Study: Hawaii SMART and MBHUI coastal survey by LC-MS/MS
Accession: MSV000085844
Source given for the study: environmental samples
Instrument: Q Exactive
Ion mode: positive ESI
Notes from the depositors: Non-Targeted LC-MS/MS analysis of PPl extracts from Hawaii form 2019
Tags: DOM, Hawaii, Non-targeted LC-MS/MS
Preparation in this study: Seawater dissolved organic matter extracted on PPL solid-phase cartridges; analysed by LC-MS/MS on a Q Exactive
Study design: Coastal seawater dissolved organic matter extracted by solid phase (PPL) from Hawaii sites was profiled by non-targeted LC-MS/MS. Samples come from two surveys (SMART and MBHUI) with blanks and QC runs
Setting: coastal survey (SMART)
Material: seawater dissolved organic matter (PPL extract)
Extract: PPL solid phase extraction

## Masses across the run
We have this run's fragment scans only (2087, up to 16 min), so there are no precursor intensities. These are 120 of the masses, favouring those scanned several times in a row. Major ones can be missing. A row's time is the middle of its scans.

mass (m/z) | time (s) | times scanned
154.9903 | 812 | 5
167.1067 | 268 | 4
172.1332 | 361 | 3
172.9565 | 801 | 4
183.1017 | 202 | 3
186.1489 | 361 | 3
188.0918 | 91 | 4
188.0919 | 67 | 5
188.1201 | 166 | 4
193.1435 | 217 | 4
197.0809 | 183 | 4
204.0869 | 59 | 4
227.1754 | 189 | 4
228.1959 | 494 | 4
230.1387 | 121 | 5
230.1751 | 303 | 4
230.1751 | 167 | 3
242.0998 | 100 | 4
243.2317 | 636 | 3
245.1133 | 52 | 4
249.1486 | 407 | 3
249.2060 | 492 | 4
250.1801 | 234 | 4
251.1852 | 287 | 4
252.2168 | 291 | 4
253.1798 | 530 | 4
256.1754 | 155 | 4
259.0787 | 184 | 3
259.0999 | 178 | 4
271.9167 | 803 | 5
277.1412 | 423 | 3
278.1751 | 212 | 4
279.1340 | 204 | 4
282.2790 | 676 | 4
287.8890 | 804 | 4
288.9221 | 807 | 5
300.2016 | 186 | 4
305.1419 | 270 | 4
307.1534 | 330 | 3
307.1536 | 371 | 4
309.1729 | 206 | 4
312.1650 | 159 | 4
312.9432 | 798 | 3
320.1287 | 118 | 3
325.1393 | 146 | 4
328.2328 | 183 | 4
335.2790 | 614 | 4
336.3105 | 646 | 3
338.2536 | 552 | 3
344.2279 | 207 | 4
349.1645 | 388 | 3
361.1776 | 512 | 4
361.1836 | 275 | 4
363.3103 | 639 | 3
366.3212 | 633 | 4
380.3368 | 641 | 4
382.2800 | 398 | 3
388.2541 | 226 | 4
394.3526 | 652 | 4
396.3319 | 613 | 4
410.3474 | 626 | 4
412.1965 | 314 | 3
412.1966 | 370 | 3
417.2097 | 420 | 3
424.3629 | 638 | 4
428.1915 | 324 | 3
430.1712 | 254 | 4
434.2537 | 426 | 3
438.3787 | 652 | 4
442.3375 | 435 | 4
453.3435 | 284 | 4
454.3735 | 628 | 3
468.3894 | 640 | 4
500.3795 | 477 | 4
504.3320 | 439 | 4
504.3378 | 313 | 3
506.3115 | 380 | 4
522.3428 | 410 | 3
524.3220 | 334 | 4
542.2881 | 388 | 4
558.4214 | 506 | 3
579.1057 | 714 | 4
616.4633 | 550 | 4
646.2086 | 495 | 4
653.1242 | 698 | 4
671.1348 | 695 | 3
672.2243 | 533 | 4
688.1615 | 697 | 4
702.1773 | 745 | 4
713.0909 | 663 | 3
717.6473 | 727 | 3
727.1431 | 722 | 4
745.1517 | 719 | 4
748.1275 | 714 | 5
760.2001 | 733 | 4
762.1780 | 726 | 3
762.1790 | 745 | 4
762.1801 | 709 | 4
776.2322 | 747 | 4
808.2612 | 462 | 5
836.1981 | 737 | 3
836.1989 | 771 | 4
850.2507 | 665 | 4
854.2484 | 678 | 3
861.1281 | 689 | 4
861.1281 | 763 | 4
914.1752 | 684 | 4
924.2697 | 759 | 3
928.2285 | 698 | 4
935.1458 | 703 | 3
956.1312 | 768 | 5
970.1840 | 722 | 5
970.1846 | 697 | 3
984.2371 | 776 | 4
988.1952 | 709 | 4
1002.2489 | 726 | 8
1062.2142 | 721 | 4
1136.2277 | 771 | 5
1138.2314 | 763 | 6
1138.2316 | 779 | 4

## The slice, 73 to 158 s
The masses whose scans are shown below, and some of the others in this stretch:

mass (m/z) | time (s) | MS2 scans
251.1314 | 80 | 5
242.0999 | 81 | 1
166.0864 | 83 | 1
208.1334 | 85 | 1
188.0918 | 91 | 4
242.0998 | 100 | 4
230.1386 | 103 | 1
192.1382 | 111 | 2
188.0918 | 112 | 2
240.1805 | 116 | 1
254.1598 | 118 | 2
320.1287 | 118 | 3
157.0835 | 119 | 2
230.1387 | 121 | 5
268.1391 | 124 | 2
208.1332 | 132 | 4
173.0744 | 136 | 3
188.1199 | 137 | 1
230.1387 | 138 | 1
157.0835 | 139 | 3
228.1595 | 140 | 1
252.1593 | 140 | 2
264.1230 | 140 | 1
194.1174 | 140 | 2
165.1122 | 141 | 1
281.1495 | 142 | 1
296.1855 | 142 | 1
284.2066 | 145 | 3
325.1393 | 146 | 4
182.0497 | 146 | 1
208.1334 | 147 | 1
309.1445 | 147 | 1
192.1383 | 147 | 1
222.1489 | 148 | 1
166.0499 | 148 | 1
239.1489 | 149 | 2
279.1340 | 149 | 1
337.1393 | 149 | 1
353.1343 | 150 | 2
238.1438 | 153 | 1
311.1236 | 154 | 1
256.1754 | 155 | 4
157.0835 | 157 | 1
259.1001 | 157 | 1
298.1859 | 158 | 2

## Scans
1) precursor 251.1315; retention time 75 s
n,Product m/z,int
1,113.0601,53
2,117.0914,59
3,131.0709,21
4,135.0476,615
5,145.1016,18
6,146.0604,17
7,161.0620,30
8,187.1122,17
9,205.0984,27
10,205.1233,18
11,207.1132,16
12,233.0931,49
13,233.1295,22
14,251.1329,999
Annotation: Low-mass fragments fit 117.0914 C6H13O2+. Ranked ion formulas (unconfirmed): C11H23O4S+, score 0.20.

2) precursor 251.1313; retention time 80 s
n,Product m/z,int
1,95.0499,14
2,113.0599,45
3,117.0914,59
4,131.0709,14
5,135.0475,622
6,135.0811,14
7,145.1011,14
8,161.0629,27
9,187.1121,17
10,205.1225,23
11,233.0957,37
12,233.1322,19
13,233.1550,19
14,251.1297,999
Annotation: Low-mass fragments fit 117.0914 C6H13O2+. Ranked ion formulas (unconfirmed): C11H23O4S+, score 0.42.

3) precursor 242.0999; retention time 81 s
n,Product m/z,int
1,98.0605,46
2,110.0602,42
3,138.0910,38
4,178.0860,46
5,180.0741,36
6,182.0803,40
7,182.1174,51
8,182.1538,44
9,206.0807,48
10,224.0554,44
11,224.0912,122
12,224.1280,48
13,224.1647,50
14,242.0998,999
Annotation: Ion formula C9H17NNaO5+; adduct and structure open. This ion alone may not settle the call.

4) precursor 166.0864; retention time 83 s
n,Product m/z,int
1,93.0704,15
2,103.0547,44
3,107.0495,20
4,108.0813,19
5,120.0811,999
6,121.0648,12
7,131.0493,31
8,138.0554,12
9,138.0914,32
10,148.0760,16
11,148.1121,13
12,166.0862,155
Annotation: Level 2: Phenylalanine | C9H11NO2 | [M+H]+ | NC(Cc1ccccc1)C(=O)O. Class: Carboxylic acids and derivatives.
Annotated peaks:
- 93.0704 C7H9+
- 103.0547 C8H7+
- 107.0495 C7H7O+
- 120.0811 C8H10N+
- 131.0493 C9H7O+
- 166.0862 C9H12NO2+ (precursor)

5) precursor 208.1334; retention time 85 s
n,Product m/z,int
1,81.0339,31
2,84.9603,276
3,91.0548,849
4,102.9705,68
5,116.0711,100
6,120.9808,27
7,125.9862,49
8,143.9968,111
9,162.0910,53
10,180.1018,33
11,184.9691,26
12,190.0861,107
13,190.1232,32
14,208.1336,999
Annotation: Ion formula C12H18NO2+; adduct and structure open. Estimated probability 0.99.
Annotated peaks:
- 91.0548 C7H7+
- 116.0711 C5H10NO2+
- 162.0910 C10H12NO+
- 208.1336 C12H18NO2+ (precursor)

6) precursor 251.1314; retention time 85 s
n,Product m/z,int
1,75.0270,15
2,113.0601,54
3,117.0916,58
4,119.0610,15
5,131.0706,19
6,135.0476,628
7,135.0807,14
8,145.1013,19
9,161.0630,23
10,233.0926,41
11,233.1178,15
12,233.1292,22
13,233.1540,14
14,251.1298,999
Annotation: Ranked ion formulas (unconfirmed): C11H23O4S+, score 0.85. If right, neutral C11H22O4S, [M+H]+. Under C11H23O4S+: assigned ions: 135.0476 C5H11O2S+, 117.0916 C6H13O2+, 113.0601 C6H9O2+.

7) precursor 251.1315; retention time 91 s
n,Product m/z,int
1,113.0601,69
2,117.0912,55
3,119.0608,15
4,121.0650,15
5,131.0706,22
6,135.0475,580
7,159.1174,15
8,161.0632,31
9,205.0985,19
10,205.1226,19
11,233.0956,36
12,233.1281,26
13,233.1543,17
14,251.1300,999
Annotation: Low-mass fragments fit 117.0912 C6H13O2+. Ranked ion formulas (unconfirmed): C11H23O4S+, score 0.28.

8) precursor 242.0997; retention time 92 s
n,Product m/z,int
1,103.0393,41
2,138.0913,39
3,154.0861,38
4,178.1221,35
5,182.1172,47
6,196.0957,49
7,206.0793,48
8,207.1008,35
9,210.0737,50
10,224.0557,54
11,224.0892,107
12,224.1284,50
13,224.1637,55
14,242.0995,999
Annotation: Ion C9H17NNaO5+, likely [M+Na]+ of C9H17NO5; structure open. A better scan would help confirm this. Estimated probability 0.72.
Annotated peaks:
- 103.0393 C4H7O3+
- 138.0913 C8H12NO+
- 154.0861 C8H12NO2+
- 196.0957 C8H15NNaO3+
- 210.0737 C8H13NNaO4+
- 224.0892 C9H15NNaO4+
- 242.0995 C9H17NNaO5+ (precursor)

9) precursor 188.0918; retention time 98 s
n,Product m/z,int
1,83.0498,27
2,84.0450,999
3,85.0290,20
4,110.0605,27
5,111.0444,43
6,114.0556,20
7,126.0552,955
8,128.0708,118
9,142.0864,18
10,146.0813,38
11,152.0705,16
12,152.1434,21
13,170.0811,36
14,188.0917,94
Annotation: Ion formula C8H14NO4+; adduct and structure open. Estimated probability 1.00.
Annotated peaks:
- 84.0450 C4H6NO+
- 111.0444 C6H7O2+
- 126.0552 C6H8NO2+
- 128.0708 C6H10NO2+
- 188.0917 C8H14NO4+ (precursor)

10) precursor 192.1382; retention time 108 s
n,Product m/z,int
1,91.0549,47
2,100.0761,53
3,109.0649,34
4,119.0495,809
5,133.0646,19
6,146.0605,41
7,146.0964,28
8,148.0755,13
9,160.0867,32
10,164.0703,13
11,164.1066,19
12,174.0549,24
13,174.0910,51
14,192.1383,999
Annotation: Ion formula C12H18NO+; adduct and structure open. Estimated probability 1.00. Class: Benzene and substituted derivatives.
Annotated peaks:
- 91.0549 C7H7+
- 100.0761 C5H10NO+
- 109.0649 C7H9O+
- 119.0495 C8H7O+
- 192.1383 C12H18NO+ (precursor)

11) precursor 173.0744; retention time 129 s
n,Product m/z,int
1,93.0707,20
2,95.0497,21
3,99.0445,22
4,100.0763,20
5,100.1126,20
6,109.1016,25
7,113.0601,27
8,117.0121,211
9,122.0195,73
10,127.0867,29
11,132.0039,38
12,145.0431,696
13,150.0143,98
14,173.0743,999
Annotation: Ion C7H13N2OS+, likely [M+H]+ of C7H12N2OS; structure open. Estimated probability 0.90.
Annotated peaks:
- 117.0121 C3H5N2OS+
- 122.0195 C7H6S+•
- 127.0867 C6H11N2O+
- 145.0431 C5H9N2OS+
- 173.0743 C7H13N2OS+ (precursor)

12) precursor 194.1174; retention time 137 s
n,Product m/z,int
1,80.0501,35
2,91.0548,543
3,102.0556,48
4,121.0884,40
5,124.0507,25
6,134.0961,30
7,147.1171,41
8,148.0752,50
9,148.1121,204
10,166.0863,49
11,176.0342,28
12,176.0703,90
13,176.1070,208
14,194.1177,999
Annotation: Ion C11H16NO2+, likely [M+H]+ of C11H15NO2; structure open. Estimated probability 0.83.
Annotated peaks:
- 80.0501 C5H6N+
- 91.0548 C7H7+
- 102.0556 C4H8NO2+
- 134.0961 C9H12N+
- 148.0752 C9H10NO+
- 148.1121 C10H14N+
- 166.0863 C9H12NO2+
- 176.1070 C11H14NO+
- 194.1177 C11H16NO2+ (precursor)

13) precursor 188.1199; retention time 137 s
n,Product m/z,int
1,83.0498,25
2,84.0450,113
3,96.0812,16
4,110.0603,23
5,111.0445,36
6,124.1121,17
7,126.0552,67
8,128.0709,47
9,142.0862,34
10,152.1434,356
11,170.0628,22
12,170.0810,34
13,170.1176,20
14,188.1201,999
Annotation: Ion C10H19ClN+, likely [M+H]+ of C10H18ClN; structure open. Estimated probability 0.78.
Possible structures for C10H18ClN [M+H]+ (probability):
- 1-(chloromethyl)-2,3,4,6,7,8,9,9a-octahydro-1H-quinolizine, ClCC1CCCN2CCCCC12 47%
- other 53%
Annotated peaks:
- 96.0812 C6H10N+
- 124.1121 C8H14N+
- 152.1434 C10H18N+
- 188.1201 C10H19ClN+ (precursor)

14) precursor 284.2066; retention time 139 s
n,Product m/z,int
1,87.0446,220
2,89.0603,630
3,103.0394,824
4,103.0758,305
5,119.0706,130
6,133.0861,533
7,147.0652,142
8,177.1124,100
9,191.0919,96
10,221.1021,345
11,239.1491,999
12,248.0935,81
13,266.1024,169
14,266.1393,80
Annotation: Ion C12H30NO6+, likely [M+NH4]+ of C12H26O6; structure open. Estimated probability 0.90.
Annotated peaks:
- 87.0446 C4H7O2+
- 89.0603 C4H9O2+
- 103.0394 C4H7O3+
- 103.0758 C5H11O2+
- 119.0706 C5H11O3+
- 133.0861 C6H13O3+
- 147.0652 C6H11O4+
- 239.1491 C10H23O6+

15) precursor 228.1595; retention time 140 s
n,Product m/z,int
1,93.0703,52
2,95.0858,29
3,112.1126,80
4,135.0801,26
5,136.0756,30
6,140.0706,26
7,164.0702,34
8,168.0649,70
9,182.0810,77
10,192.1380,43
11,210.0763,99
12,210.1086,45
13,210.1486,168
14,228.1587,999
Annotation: Ion formula C12H22NO3+; adduct and structure open. Estimated probability 0.92.
Annotated peaks:
- 93.0703 C7H9+
- 95.0858 C7H11+
- 112.1126 C7H14N+
- 135.0801 C9H11O+
- 140.0706 C7H10NO2+
- 192.1380 C12H18NO+
- 210.1486 C12H20NO2+
- 228.1587 C12H22NO3+ (precursor)

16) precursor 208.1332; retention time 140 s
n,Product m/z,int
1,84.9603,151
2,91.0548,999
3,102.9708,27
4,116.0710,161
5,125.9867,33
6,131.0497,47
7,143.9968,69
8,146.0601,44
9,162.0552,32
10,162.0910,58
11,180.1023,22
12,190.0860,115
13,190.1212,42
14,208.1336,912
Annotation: Ion formula C12H18NO2+; adduct and structure open. Estimated probability 0.99.
Annotated peaks:
- 91.0548 C7H7+
- 116.0710 C5H10NO2+
- 131.0497 C9H7O+
- 146.0601 C9H8NO+
- 162.0910 C10H12NO+
- 208.1336 C12H18NO2+ (precursor)

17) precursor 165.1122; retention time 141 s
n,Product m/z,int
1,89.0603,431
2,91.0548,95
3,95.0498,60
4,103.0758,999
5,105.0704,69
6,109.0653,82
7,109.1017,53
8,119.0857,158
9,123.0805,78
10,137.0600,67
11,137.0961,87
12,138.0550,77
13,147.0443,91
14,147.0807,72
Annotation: Tentatively Triethylene glycol monomethyl ether, COCCOCCOCCO or a related isomer (C7H16O4, [M+H]+). Estimated probability 0.51.
Possible structures for C7H16O4 [M+H]+ (probability):
- Triethylene glycol monomethyl ether, COCCOCCOCCO 10%
- other 90%
Annotated peaks:
- 89.0603 C4H9O2+
- 95.0498 C6H7O+
- 103.0758 C5H11O2+

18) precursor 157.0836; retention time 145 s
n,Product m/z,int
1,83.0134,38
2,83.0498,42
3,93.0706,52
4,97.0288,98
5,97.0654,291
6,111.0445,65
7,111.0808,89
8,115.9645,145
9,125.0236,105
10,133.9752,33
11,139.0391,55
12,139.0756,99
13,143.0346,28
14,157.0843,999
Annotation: Low-mass fragments fit 111.0445 C6H7O2+, 97.0288 C5H5O2+, 83.0498 C5H7O+, 83.0134 C4H3O2+.

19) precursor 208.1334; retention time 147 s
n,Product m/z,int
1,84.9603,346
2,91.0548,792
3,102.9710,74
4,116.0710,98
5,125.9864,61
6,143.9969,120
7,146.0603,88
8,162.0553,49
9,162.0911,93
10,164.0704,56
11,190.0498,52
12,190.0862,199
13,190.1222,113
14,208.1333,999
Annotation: Ion formula C12H18NO2+; adduct and structure open. Estimated probability 0.99.
Annotated peaks:
- 91.0548 C7H7+
- 116.0710 C5H10NO2+
- 146.0603 C9H8NO+
- 162.0911 C10H12NO+
- 164.0704 C9H10NO2+
- 190.1222 C12H16NO+
- 208.1333 C12H18NO2+ (precursor)

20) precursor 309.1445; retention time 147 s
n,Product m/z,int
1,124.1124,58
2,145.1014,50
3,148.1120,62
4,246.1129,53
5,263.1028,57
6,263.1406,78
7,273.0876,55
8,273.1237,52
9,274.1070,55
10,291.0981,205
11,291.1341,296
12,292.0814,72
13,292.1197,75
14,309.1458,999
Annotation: Ion formula C15H21N2O5+; adduct and structure open. Estimated probability 0.99.
Annotated peaks:
- 124.1124 C8H14N+
- 145.1014 C11H13+
- 148.1120 C10H14N+
- 246.1129 C14H16NO3+
- 263.1028 C13H15N2O4+
- 263.1406 C14H19N2O3+
- 273.1237 C15H17N2O3+
- 291.1341 C15H19N2O4+
- 292.1197 C15H18NO5+
- 309.1458 C15H21N2O5+ (precursor)

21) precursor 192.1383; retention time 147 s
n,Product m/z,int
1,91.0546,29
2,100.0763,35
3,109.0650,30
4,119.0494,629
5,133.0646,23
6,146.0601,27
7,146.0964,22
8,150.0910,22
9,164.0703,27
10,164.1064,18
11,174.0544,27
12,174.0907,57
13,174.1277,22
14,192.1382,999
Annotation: Ion formula C12H18NO+; adduct and structure open. Estimated probability 1.00. Class: Benzene and substituted derivatives.
Annotated peaks:
- 91.0546 C7H7+
- 100.0763 C5H10NO+
- 109.0650 C7H9O+
- 119.0494 C8H7O+
- 192.1382 C12H18NO+ (precursor)

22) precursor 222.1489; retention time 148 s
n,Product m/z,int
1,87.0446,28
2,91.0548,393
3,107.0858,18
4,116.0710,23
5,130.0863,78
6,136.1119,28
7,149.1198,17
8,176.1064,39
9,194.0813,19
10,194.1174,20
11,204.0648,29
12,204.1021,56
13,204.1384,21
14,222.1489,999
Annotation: Ion formula C13H20NO2+; adduct and structure open. Estimated probability 1.00.
Annotated peaks:
- 87.0446 C4H7O2+
- 91.0548 C7H7+
- 107.0858 C8H11+
- 116.0710 C5H10NO2+
- 130.0863 C6H12NO2+
- 136.1119 C9H14N+
- 194.1174 C11H16NO2+
- 204.1384 C13H18NO+
- 222.1489 C13H20NO2+ (precursor)

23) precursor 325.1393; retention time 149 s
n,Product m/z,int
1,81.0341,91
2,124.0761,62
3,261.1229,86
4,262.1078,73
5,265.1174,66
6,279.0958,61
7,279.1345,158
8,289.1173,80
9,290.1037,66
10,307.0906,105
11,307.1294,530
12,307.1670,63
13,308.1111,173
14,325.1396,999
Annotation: Ion formula C15H21N2O6+; adduct and structure open. Estimated probability 0.99.
Annotated peaks:
- 81.0341 C5H5O+
- 124.0761 C7H10NO+
- 262.1078 C14H16NO4+
- 279.1345 C14H19N2O4+
- 290.1037 C15H16NO5+
- 307.1294 C15H19N2O5+
- 325.1396 C15H21N2O6+ (precursor)

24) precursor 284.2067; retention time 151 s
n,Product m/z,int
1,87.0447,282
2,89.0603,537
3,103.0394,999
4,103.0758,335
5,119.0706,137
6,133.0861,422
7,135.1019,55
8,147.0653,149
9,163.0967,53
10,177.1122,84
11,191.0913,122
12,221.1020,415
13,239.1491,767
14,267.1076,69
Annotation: Ion C12H30NO6+, likely [M+NH4]+ of C12H26O6; structure open. Estimated probability 0.90.
Annotated peaks:
- 87.0447 C4H7O2+
- 89.0603 C4H9O2+
- 103.0394 C4H7O3+
- 103.0758 C5H11O2+
- 119.0706 C5H11O3+
- 133.0861 C6H13O3+
- 135.1019 C6H15O3+
- 147.0653 C6H11O4+
- 239.1491 C10H23O6+

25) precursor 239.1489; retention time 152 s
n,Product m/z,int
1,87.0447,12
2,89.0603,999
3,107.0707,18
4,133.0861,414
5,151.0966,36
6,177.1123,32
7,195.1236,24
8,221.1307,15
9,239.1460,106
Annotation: Ion formula C10H23O6+; adduct and structure open. Estimated probability 1.00. Class: Organooxygen compounds.
Annotated peaks:
- 89.0603 C4H9O2+
- 133.0861 C6H13O3+

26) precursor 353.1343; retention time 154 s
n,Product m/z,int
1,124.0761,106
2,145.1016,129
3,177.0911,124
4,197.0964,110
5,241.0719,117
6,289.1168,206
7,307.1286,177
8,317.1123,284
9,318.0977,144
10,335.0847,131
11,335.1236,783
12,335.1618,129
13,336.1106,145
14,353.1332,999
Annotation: Losses from the precursor: H2O to 335.1236, H2O + NH3 to 318.0977, CH2O2 to 307.1286. Low-mass fragments fit 145.1016 C11H13+, 124.0761 C7H10NO+.

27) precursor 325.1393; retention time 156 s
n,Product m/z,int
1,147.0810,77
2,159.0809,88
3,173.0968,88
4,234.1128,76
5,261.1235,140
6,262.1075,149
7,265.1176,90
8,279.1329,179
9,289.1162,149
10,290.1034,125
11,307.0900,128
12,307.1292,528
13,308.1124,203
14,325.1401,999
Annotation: Ion formula C15H21N2O6+; adduct and structure open. Estimated probability 0.99.
Annotated peaks:
- 147.0810 C10H11O+
- 159.0809 C11H11O+
- 173.0968 C12H13O+
- 234.1128 C13H16NO3+
- 261.1235 C14H17N2O3+
- 262.1075 C14H16NO4+
- 290.1034 C15H16NO5+
- 307.1292 C15H19N2O5+
- 325.1401 C15H21N2O6+ (precursor)

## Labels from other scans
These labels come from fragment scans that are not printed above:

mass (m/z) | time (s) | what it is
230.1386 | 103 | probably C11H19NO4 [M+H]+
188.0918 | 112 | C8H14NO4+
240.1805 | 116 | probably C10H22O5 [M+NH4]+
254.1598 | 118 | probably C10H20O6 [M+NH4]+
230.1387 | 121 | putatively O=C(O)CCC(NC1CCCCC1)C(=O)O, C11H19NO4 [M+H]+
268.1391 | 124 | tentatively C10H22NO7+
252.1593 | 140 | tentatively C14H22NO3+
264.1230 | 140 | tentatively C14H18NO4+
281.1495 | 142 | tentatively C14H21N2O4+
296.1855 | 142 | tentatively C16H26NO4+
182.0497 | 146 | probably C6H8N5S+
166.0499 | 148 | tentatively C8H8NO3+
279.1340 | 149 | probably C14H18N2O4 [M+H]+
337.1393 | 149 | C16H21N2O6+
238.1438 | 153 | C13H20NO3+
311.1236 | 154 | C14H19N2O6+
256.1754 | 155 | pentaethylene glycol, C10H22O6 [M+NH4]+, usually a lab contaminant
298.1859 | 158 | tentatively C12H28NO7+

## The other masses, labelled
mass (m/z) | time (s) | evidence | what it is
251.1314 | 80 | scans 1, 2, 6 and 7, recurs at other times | no label (perhaps background, or a peak's tail)
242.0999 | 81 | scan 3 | probably C9H17NNaO5+
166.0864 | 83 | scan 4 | putatively Phenylalanine, C9H11NO2 [M+H]+
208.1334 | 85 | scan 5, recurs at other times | C12H18NO2+ (perhaps background, or a peak's tail)
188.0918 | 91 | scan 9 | C8H14NO4+
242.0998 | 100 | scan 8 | probably C9H17NO5 [M+Na]+
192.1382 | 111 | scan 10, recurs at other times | C12H18NO+ (perhaps background, or a peak's tail)
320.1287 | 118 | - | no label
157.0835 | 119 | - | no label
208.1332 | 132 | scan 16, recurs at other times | C12H18NO2+ (perhaps background, or a peak's tail)
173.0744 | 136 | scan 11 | probably C7H12N2OS [M+H]+
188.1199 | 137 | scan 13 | probably C10H18ClN [M+H]+
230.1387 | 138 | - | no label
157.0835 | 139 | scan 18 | no label
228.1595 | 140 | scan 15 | C12H22NO3+
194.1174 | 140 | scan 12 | probably C11H15NO2 [M+H]+
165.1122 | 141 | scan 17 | tentatively Triethylene glycol monomethyl ether or an isomer, C7H16O4 [M+H]+, usually a lab contaminant
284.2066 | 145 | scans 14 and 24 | probably C12H26O6 [M+NH4]+
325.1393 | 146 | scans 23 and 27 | C15H21N2O6+
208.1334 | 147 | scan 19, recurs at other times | C12H18NO2+ (perhaps background, or a peak's tail)
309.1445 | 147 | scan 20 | C15H21N2O5+
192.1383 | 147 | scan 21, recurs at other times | C12H18NO+ (perhaps background, or a peak's tail)
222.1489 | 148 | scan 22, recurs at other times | C13H20NO2+ (perhaps background, or a peak's tail)
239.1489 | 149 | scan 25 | C10H23O6+
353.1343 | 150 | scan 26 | no label
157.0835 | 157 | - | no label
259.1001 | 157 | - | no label